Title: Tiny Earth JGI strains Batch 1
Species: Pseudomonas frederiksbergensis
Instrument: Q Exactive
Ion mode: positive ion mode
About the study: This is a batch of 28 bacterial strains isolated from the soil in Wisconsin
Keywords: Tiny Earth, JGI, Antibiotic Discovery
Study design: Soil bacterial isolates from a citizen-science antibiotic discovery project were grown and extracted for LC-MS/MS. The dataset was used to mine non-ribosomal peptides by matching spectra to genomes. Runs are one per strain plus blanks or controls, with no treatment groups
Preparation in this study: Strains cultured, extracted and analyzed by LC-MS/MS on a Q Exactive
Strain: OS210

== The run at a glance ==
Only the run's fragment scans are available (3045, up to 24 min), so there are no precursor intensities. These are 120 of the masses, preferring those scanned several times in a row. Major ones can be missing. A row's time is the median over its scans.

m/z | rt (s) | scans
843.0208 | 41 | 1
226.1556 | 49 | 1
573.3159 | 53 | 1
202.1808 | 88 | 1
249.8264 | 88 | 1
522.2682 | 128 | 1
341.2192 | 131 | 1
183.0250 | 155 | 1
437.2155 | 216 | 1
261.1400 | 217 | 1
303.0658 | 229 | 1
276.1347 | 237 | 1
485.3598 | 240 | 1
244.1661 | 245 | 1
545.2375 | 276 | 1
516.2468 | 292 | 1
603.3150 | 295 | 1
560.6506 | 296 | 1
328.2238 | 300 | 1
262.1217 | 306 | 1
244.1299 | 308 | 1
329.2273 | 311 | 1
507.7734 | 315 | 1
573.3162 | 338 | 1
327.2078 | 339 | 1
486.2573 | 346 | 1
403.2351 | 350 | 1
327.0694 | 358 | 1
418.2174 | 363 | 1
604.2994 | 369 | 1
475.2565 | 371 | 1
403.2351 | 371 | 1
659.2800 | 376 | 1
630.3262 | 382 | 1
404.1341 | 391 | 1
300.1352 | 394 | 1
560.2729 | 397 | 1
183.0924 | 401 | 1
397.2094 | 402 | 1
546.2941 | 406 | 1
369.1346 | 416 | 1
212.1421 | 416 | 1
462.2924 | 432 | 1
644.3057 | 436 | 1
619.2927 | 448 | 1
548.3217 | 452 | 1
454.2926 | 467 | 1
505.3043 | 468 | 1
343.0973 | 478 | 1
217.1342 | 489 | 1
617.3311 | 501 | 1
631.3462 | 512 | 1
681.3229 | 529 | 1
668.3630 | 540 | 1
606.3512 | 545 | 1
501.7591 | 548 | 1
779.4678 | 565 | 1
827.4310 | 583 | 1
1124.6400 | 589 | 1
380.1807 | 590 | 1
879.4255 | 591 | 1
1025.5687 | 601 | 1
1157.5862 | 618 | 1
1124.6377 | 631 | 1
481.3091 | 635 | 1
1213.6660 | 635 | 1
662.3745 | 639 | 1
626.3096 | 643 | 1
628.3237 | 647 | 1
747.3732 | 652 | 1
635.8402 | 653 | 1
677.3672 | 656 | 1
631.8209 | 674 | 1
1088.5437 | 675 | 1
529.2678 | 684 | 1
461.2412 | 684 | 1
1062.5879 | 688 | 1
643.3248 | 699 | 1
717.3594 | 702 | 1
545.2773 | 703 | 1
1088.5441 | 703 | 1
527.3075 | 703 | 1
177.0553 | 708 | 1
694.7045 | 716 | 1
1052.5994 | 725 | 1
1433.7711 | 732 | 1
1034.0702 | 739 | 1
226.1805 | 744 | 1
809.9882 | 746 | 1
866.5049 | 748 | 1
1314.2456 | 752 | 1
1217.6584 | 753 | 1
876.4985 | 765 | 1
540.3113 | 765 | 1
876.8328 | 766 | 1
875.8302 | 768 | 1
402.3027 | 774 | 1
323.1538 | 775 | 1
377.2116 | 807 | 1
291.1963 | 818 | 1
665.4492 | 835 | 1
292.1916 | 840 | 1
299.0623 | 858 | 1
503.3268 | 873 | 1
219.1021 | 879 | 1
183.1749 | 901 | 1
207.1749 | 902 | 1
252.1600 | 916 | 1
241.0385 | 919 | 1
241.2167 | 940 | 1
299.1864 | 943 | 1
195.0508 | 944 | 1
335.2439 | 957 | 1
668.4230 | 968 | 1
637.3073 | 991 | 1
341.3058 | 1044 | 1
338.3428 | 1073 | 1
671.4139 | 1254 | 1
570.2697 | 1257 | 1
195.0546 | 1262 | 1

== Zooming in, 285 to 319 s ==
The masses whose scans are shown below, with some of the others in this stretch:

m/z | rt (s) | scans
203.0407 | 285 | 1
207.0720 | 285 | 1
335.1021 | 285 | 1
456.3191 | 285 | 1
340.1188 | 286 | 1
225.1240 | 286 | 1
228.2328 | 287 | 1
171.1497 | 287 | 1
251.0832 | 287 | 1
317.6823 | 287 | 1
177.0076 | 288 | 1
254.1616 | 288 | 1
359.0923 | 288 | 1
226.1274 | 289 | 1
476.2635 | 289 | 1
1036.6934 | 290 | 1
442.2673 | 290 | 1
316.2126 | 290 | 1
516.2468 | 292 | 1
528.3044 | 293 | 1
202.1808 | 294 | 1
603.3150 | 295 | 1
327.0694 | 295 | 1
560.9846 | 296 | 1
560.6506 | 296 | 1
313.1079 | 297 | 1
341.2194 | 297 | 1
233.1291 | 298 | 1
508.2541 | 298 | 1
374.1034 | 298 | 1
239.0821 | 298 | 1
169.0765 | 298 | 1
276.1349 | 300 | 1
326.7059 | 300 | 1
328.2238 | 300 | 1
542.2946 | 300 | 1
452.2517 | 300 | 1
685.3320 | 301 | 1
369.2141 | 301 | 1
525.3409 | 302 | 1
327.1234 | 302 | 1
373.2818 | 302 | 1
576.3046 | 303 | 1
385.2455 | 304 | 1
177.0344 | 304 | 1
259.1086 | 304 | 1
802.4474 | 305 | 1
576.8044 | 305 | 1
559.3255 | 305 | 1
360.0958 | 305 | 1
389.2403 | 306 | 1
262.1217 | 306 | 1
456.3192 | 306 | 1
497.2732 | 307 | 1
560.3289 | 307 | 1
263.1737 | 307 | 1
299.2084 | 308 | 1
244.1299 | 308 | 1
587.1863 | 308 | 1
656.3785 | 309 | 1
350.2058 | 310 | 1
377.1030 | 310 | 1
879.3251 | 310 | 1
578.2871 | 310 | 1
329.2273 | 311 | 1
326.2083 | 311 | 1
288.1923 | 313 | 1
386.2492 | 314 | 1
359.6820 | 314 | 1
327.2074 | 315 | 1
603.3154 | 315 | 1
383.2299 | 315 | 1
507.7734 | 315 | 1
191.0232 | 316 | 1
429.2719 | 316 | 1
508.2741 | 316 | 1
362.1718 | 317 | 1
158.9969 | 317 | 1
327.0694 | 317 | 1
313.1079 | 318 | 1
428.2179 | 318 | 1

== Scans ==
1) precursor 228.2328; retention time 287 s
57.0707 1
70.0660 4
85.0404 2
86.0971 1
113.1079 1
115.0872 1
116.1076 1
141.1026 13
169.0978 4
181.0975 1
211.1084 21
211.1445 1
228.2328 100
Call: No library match. No confident formula. Small ions: 86.0971 C5H12N+.

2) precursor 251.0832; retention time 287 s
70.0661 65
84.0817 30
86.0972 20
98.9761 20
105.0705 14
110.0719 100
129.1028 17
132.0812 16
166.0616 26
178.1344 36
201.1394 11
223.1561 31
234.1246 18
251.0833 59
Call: The ion is C10H16N2NaO2S+. This ion alone may not settle the call.

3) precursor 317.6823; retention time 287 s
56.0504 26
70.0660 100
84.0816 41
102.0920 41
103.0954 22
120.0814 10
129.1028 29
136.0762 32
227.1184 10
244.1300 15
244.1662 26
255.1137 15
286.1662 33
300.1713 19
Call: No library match. No confident formula. Small ions: 102.0920 C5H12NO+, 84.0816 C5H10N+. Commonly read as 84.0816 (lysine or pipecolate immonium), though other structures fit.

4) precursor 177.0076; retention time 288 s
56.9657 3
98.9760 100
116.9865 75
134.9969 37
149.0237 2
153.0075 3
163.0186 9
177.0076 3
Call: Likely calcium adduct ion: CaC4H9O5+.

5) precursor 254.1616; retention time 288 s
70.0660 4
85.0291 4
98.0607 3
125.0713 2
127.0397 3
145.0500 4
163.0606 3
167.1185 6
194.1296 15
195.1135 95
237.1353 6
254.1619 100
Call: [M+H]+ of C11H19N5O2; a weak lead is Verpacamide A, NC(N)=NCCCC1NC(=O)C2CCCN2C1=O or something close to it. Class: Carboxylic acids and derivatives.
Peak formulas, by exact mass: 70.0660 = C4H8N+; 85.0291 = C4H5O2+; 167.1185 = C9H15N2O+; 194.1296 = C10H16N3O+; 195.1135 = C10H15N2O2+; 237.1353 = C11H17N4O2+; 254.1619 = precursor

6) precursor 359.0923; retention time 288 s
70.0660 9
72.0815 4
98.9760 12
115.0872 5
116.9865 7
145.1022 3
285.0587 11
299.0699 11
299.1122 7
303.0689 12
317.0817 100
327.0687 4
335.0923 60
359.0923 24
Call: Ion formula probably C22H15O5+.

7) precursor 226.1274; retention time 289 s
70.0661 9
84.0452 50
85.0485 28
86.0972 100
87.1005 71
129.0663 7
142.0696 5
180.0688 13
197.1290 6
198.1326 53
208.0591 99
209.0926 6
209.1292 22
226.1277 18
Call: The ion is C11H17N2O3+. The selected precursor is its M+1 isotope peak.

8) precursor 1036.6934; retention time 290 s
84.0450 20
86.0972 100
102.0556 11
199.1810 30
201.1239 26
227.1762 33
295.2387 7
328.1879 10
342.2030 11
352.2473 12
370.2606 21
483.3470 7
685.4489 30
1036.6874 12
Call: C53H94N7O13+; most likely C53H93N7O13 as [M+H]+. No structure assigned. Class: Peptidomimetics.
Peak formulas, by exact mass: 84.0450 = C4H6NO+; 86.0972 = C5H12N+; 102.0556 = C4H8NO2+; 199.1810 = C11H23N2O+; 201.1239 = C9H17N2O3+; 227.1762 = C12H23N2O2+; 295.2387 = C17H31N2O2+; 328.1879 = C15H26N3O5+; 342.2030 = C16H28N3O5+; 352.2473 = C16H30N7O2+; 483.3470 = C27H43N6O2+; 1036.6874 = precursor

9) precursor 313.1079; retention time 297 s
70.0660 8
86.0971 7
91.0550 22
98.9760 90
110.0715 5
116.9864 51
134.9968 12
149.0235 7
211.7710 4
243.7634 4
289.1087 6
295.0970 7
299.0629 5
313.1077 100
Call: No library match. No confident formula. Small ions: 149.0235 C8H5O3+, 110.0715 C5H8N3+, 91.0550 C7H7+, 86.0971 C5H12N+. Commonly read as 91.0550 (benzyl or tropylium), though other structures fit.

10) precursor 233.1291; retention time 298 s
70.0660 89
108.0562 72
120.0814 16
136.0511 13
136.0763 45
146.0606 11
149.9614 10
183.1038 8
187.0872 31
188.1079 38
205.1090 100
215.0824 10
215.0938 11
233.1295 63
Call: Ion formula probably C13H17N2O2+.
Peak formulas, by exact mass: 70.0660 = C4H8N+; 120.0814 = C8H10N+; 136.0763 = C8H10NO+; 146.0606 = C9H8NO+; 187.0872 = C11H11N2O+; 188.1079 = C12H14NO+; 233.1295 = precursor

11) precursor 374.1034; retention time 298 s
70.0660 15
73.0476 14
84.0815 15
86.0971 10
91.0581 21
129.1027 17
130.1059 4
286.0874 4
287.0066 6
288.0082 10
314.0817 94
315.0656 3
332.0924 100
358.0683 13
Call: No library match. Ranked ion formulas (unconfirmed): C22H16NO5+, score 0.58. Under C22H16NO5+: fragment formulas: 332.0924 C20H14NO4+, 314.0817 C20H12NO3+. Neutral losses: C2H2O to 332.0924, C2H4O2 to 314.0817.

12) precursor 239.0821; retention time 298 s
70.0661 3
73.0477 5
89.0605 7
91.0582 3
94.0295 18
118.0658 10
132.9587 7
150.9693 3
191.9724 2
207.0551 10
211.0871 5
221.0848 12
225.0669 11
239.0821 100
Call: C14H11N2O2+; most likely C14H10N2O2 as [M+H]+. No structure assigned.
Peak formulas, by exact mass: 94.0295 = C5H4NO+; 118.0658 = C8H8N+; 207.0551 = C13H7N2O+; 211.0871 = C13H11N2O+; 225.0669 = C13H9N2O2+; 239.0821 = precursor
Possible structures for C14H10N2O2 [M+H]+ (probability): 0.12 3-benzylpyrrolo[1,2-a]pyrazine-1,4-dione, O=C1N=C(Cc2ccccc2)C(=O)n2cccc21; 0.88 something else

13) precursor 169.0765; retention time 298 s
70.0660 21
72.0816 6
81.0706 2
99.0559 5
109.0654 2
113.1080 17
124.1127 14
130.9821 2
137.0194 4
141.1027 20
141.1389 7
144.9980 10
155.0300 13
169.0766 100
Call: Ion formula probably C11H9N2+. This spectrum alone may not be enough to confirm it.

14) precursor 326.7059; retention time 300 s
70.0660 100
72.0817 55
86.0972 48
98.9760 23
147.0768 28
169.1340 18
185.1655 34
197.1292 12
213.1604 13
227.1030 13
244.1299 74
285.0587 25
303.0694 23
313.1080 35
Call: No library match. No confident formula. Small ions: 86.0972 C5H12N+. Commonly read as 86.0972 (leucine or isoleucine immonium), though other structures fit.

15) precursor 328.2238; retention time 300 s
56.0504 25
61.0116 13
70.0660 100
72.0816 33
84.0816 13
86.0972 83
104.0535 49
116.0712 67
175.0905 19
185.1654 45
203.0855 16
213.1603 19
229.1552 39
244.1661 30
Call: C16H30N3O4+; most likely C16H29N3O4 as [M+H]+. No structure assigned. Class: Carboxylic acids and derivatives.
Peak formulas, by exact mass: 56.0504 = C3H6N+; 70.0660 = C4H8N+; 72.0816 = C4H10N+; 84.0816 = C5H10N+; 86.0972 = C5H12N+; 116.0712 = C5H10NO2+; 185.1654 = C10H21N2O+; 213.1603 = C11H21N2O2+; 229.1552 = C11H21N2O3+; 244.1661 = C11H22N3O3+
Possible structures for C16H29N3O4 [M+H]+ (probability): 0.10 Val-Leu-Pro, CC(C)CC(NC(=O)C(N)C(C)C)C(=O)N1CCCC1C(=O)O; 0.04 Val-Ile-Pro, CCC(C)C(NC(=O)C(N)C(C)C)C(=O)N1CCCC1C(=O)O; 0.86 something else

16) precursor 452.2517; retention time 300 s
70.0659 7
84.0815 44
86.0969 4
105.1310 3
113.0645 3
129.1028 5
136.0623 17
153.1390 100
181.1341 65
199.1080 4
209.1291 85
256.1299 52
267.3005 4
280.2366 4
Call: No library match. Ranked ion formulas (unconfirmed): C21H34N5O6+, score 0.26. Small ions: 153.1390 C9H17N2+, 136.0623 C5H6N5+, 84.0815 C5H10N+. Commonly read as 136.0623 (protonated adenine), 84.0815 (lysine or pipecolate immonium), though other structures fit.

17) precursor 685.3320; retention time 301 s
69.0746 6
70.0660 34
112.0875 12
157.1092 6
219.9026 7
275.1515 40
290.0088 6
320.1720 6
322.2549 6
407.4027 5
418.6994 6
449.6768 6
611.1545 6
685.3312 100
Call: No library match. No confident formula. Small ions: 157.1092 C6H13N4O+, 112.0875 C5H10N3+.

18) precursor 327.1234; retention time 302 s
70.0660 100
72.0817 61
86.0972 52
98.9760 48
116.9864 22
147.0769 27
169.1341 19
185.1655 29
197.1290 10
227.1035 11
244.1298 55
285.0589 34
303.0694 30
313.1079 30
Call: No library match. No confident formula. Small ions: 169.1341 C9H17N2O+, 147.0769 C5H11N2O3+, 86.0972 C5H12N+. Commonly read as 86.0972 (leucine or isoleucine immonium), though other structures fit.

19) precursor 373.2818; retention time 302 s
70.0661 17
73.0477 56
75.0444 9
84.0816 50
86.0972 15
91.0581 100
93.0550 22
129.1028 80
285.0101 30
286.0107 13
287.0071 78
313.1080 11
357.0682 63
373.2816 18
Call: The ion is C18H37N4O4+. A better scan would help confirm this. Much of the strong signal is not assigned to this ion.

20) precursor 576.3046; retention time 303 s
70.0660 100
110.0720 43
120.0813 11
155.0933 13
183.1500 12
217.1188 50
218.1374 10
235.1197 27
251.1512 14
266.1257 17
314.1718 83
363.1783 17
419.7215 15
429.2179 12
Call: C28H42N5O8+; most likely C28H41N5O8 as [M+H]+. No structure assigned.
Peak formulas, by exact mass: 70.0660 = C4H8N+; 110.0720 = C5H8N3+; 120.0813 = C8H10N+; 155.0933 = C6H11N4O+; 183.1500 = C10H19N2O+; 217.1188 = C9H17N2O4+; 235.1197 = C11H15N4O2+; 251.1512 = C12H19N4O2+; 266.1257 = C11H16N5O3+; 314.1718 = C14H24N3O5+; 363.1783 = C15H27N2O8+; 429.2179 = C27H29N2O3+

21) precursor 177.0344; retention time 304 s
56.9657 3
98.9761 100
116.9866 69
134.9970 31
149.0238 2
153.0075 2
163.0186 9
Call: Likely calcium adduct ion: CaC7H9N2O+.

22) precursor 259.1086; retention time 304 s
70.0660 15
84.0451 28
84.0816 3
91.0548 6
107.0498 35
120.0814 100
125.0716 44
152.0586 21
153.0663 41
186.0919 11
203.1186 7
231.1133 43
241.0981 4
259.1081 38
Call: [M+H]+ of C14H14N2O3; a weak lead is O=C1NC(Cc2ccc(O)cc2)C(=O)N2CCC=C12 or something close to it. Class: Carboxylic acids and derivatives.
Peak formulas, by exact mass: 70.0660 = C4H8N+; 84.0451 = C4H6NO+; 91.0548 = C7H7+; 107.0498 = C7H7O+; 120.0814 = C8H10N+; 125.0716 = C6H9N2O+; 152.0586 = C7H8N2O2+•; 153.0663 = C7H9N2O2+; 186.0919 = C12H12NO+; 203.1186 = C12H15N2O+; 231.1133 = C13H15N2O2+; 241.0981 = C14H13N2O2+; 259.1081 = precursor
Possible structures for C14H14N2O3 [M+H]+ (probability): 0.36 O=C1NC(Cc2ccc(O)cc2)C(=O)N2CCC=C12; 0.64 something else

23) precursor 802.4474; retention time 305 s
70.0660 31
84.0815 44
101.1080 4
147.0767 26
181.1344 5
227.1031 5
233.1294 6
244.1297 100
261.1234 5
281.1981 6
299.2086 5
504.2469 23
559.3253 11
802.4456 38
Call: [M+H]+ of C38H59N9O10; a weak lead is CC(NC(=O)C(N)CCCCN)C(=O)NC(C(=O)N1CCCC1C(=O)NC(Cc1ccc(O)cc1)C(=O)N1CCCC1C(=O)NC(CCC(N)=O)C(=O)O)C(C)C or something close to it. Class: Carboxylic acids and derivatives.
Peak formulas, by exact mass: 70.0660 = C4H8N+; 84.0815 = C5H10N+; 101.1080 = C5H13N2+; 147.0767 = C5H11N2O3+; 181.1344 = C10H17N2O+; 227.1031 = C10H15N2O4+; 233.1294 = C13H17N2O2+; 244.1297 = C10H18N3O4+; 281.1981 = C14H25N4O2+; 299.2086 = C14H27N4O3+; 504.2469 = C24H34N5O7+; 802.4456 = precursor

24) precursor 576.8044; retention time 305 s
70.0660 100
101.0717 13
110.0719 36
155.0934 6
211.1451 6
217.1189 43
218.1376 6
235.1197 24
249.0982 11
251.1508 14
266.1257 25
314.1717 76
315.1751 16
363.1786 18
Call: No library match. No confident formula. Small ions: 155.0934 C6H11N4O+, 110.0719 C5H8N3+, 101.0717 C4H9N2O+. Commonly read as 110.0719 (histidine immonium), though other structures fit.

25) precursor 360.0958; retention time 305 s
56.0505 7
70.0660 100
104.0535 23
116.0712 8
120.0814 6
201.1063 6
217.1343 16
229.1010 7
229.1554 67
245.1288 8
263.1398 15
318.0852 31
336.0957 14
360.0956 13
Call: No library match. No confident formula. Neutral losses: C2H2O to 318.0852. Small ions: 120.0814 C8H10N+, 116.0712 C5H10NO2+.

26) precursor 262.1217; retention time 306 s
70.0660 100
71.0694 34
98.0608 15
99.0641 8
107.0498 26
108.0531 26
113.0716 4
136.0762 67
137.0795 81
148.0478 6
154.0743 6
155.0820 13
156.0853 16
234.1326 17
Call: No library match. No confident formula. Small ions: 155.0820 C7H11N2O2+, 136.0762 C8H10NO+, 107.0498 C7H7O+, 98.0608 C5H8NO+. Commonly read as 136.0762 (tyrosine immonium), though other structures fit.

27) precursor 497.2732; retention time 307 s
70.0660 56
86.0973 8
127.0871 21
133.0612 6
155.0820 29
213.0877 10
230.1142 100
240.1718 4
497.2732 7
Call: [M+H]+ of C22H36N6O7; a weak lead is CCC(C)C(NC(=O)C1CCCN1C(=O)CN)C(=O)N1CCCC1C(=O)NC(CC(N)=O)C(=O)O or something close to it. Class: Polypeptides.
Peak formulas, by exact mass: 70.0660 = C4H8N+; 86.0973 = C5H12N+; 127.0871 = C6H11N2O+; 133.0612 = C4H9N2O3+; 155.0820 = C7H11N2O2+; 213.0877 = C9H13N2O4+; 230.1142 = C9H16N3O4+; 497.2732 = precursor
Possible structures for C22H36N6O7 [M+H]+ (probability): 0.20 CCC(C)C(NC(=O)C1CCCN1C(=O)CN)C(=O)N1CCCC1C(=O)NC(CC(N)=O)C(=O)O; 0.06 CC(C)CC(NC(=O)C1CCCN1C(=O)CN)C(=O)N1CCCC1C(=O)NC(CC(N)=O)C(=O)O (in silico); 0.74 something else

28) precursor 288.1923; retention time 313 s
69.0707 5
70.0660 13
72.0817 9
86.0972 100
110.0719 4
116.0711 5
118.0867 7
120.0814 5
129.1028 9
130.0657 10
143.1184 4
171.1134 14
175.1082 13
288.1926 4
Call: [M+H]+ of C13H25N3O4; a weak lead is Ile-Gly-Val, CCC(C)C(N)C(=O)NCC(=O)NC(C(=O)O)C(C)C or something close to it. Class: Polypeptides.
Peak formulas, by exact mass: 69.0707 = C5H9+; 70.0660 = C4H8N+; 72.0817 = C4H10N+; 86.0972 = C5H12N+; 110.0719 = C5H8N3+; 116.0711 = C5H10NO2+; 118.0867 = C5H12NO2+; 120.0814 = C8H10N+; 129.1028 = C6H13N2O+; 130.0657 = C9H8N+; 143.1184 = C7H15N2O+; 171.1134 = C8H15N2O2+; 175.1082 = C7H15N2O3+; 288.1926 = precursor

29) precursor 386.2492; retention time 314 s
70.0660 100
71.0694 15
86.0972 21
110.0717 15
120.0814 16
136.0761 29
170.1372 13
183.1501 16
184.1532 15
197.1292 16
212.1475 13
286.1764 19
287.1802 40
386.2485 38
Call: C18H33N4O5+; most likely C18H32N4O5 as [M+H]+. No structure assigned. Class: Polypeptides. The selected precursor is its M+1 isotope peak.

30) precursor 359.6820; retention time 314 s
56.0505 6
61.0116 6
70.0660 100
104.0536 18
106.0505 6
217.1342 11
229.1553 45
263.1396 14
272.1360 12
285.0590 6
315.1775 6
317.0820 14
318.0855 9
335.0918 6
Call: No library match. No confident formula. Small ions: 106.0505 C3H8NO3+.

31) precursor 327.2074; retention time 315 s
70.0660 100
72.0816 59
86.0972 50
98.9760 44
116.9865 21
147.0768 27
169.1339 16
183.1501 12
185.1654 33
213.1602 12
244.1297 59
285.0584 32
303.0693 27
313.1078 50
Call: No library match. No confident formula. Small ions: 169.1339 C9H17N2O+, 86.0972 C5H12N+. Commonly read as 86.0972 (leucine or isoleucine immonium), though other structures fit.

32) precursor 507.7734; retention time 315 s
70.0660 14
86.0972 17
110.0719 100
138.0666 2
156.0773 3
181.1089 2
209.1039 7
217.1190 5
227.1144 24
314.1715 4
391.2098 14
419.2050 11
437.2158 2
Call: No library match. No confident formula. Small ions: 110.0719 C5H8N3+, 86.0972 C5H12N+. Commonly read as 110.0719 (histidine immonium), 86.0972 (leucine or isoleucine immonium), though other structures fit.

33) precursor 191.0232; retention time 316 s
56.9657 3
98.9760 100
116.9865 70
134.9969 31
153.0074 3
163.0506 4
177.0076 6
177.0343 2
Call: Likely calcium adduct ion: CaC5H11O5+.

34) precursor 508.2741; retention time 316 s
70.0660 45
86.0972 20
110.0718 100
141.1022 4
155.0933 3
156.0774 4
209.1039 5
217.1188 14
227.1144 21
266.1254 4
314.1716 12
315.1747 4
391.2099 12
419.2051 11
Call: Ion formula probably C22H39N5NaO7+. This ion alone may not settle the call.
Peak formulas, by exact mass: 70.0660 = C4H8N+; 86.0972 = C5H12N+; 110.0718 = C5H8N3+; 141.1022 = C7H13N2O+; 209.1039 = C9H13N4O2+; 217.1188 = C9H17N2O4+; 227.1144 = C9H15N4O3+; 314.1716 = C14H24N3O5+

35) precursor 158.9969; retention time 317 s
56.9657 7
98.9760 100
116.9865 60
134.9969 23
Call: Likely inorganic or metal-containing ion.

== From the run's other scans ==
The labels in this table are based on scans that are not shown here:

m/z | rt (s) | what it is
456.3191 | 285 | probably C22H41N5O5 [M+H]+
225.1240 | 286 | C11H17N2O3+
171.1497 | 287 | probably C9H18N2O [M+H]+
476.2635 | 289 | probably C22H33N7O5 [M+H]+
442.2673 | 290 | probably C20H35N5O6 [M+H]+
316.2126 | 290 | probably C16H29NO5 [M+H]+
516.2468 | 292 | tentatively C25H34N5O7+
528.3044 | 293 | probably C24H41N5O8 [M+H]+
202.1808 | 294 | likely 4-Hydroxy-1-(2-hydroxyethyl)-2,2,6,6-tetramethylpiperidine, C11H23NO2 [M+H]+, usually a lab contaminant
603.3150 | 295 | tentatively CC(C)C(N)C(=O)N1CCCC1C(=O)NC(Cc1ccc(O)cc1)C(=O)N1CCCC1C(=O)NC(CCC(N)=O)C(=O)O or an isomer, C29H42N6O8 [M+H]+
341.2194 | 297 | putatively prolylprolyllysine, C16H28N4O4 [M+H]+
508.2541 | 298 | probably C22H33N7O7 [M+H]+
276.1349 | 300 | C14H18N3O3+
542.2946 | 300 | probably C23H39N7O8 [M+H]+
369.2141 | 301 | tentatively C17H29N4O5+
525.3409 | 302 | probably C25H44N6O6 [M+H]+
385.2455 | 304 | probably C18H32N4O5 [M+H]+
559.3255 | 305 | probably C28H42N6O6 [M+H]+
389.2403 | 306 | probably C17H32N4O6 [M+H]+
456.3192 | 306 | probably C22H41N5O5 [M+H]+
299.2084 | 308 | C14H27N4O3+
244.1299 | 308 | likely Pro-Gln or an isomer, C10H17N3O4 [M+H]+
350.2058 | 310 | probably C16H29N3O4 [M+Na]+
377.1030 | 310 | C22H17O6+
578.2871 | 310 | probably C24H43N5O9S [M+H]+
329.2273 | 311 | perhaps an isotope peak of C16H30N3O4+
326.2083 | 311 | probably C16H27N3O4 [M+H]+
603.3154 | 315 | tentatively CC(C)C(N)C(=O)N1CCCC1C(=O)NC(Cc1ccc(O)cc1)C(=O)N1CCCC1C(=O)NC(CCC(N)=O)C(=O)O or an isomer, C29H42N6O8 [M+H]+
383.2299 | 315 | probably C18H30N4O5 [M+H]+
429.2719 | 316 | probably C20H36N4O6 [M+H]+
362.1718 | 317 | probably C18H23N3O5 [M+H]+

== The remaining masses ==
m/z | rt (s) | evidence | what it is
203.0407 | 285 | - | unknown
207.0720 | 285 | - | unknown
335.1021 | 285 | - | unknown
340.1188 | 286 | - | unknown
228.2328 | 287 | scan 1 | unknown
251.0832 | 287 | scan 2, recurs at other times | probably C10H16N2NaO2S+ (perhaps background, or a peak's tail)
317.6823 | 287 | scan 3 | unknown
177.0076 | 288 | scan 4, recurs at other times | probably a calcium adduct ion (perhaps background, or a peak's tail)
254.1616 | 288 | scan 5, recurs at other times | tentatively Verpacamide A or an isomer, C11H19N5O2 [M+H]+ (perhaps background, or a peak's tail)
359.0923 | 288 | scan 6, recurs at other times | tentatively C22H15O5+ (perhaps background, or a peak's tail)
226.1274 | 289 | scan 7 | perhaps an isotope peak of C11H17N2O3+
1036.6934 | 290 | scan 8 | probably C53H93N7O13 [M+H]+
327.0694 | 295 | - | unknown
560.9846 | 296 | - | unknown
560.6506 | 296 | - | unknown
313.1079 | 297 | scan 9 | unknown
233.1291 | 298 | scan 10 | tentatively C13H17N2O2+
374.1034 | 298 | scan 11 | unknown
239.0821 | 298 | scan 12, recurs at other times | probably C14H10N2O2 [M+H]+ (perhaps background, or a peak's tail)
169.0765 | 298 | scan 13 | tentatively C11H9N2+
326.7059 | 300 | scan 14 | unknown
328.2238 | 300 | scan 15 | probably C16H29N3O4 [M+H]+
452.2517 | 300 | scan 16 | unknown
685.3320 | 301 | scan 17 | unknown
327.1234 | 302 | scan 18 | unknown
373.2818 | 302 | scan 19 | probably C18H37N4O4+ (the spectrum may be mixed)
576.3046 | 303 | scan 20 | probably C28H41N5O8 [M+H]+
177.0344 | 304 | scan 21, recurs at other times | probably a calcium adduct ion (perhaps background, or a peak's tail)
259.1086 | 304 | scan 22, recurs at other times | tentatively O=C1NC(Cc2ccc(O)cc2)C(=O)N2CCC=C12 or an isomer, C14H14N2O3 [M+H]+ (perhaps background, or a peak's tail)
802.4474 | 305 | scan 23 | tentatively CC(NC(=O)C(N)CCCCN)C(=O)NC(C(=O)N1CCCC1C(=O)NC(Cc1ccc(O)cc1)C(=O)N1CCCC1C(=O)NC(CCC(N)=O)C(=O)O)C(C)C or an isomer, C38H59N9O10 [M+H]+
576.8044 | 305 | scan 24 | unknown
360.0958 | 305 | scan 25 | unknown
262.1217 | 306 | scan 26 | unknown
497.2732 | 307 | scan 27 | tentatively CCC(C)C(NC(=O)C1CCCN1C(=O)CN)C(=O)N1CCCC1C(=O)NC(CC(N)=O)C(=O)O or an isomer, C22H36N6O7 [M+H]+
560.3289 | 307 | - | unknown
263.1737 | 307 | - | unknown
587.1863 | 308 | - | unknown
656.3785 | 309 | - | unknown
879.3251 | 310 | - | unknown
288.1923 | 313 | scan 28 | tentatively Ile-Gly-Val or an isomer, C13H25N3O4 [M+H]+
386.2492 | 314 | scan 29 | perhaps an isotope peak of C18H33N4O5+
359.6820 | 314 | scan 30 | unknown
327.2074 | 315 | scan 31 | unknown
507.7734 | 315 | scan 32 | unknown
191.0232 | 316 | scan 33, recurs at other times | probably a calcium adduct ion (perhaps background, or a peak's tail)
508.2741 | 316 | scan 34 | tentatively C22H39N5NaO7+
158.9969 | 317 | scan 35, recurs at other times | probably an inorganic or metal-containing ion (perhaps background, or a peak's tail)
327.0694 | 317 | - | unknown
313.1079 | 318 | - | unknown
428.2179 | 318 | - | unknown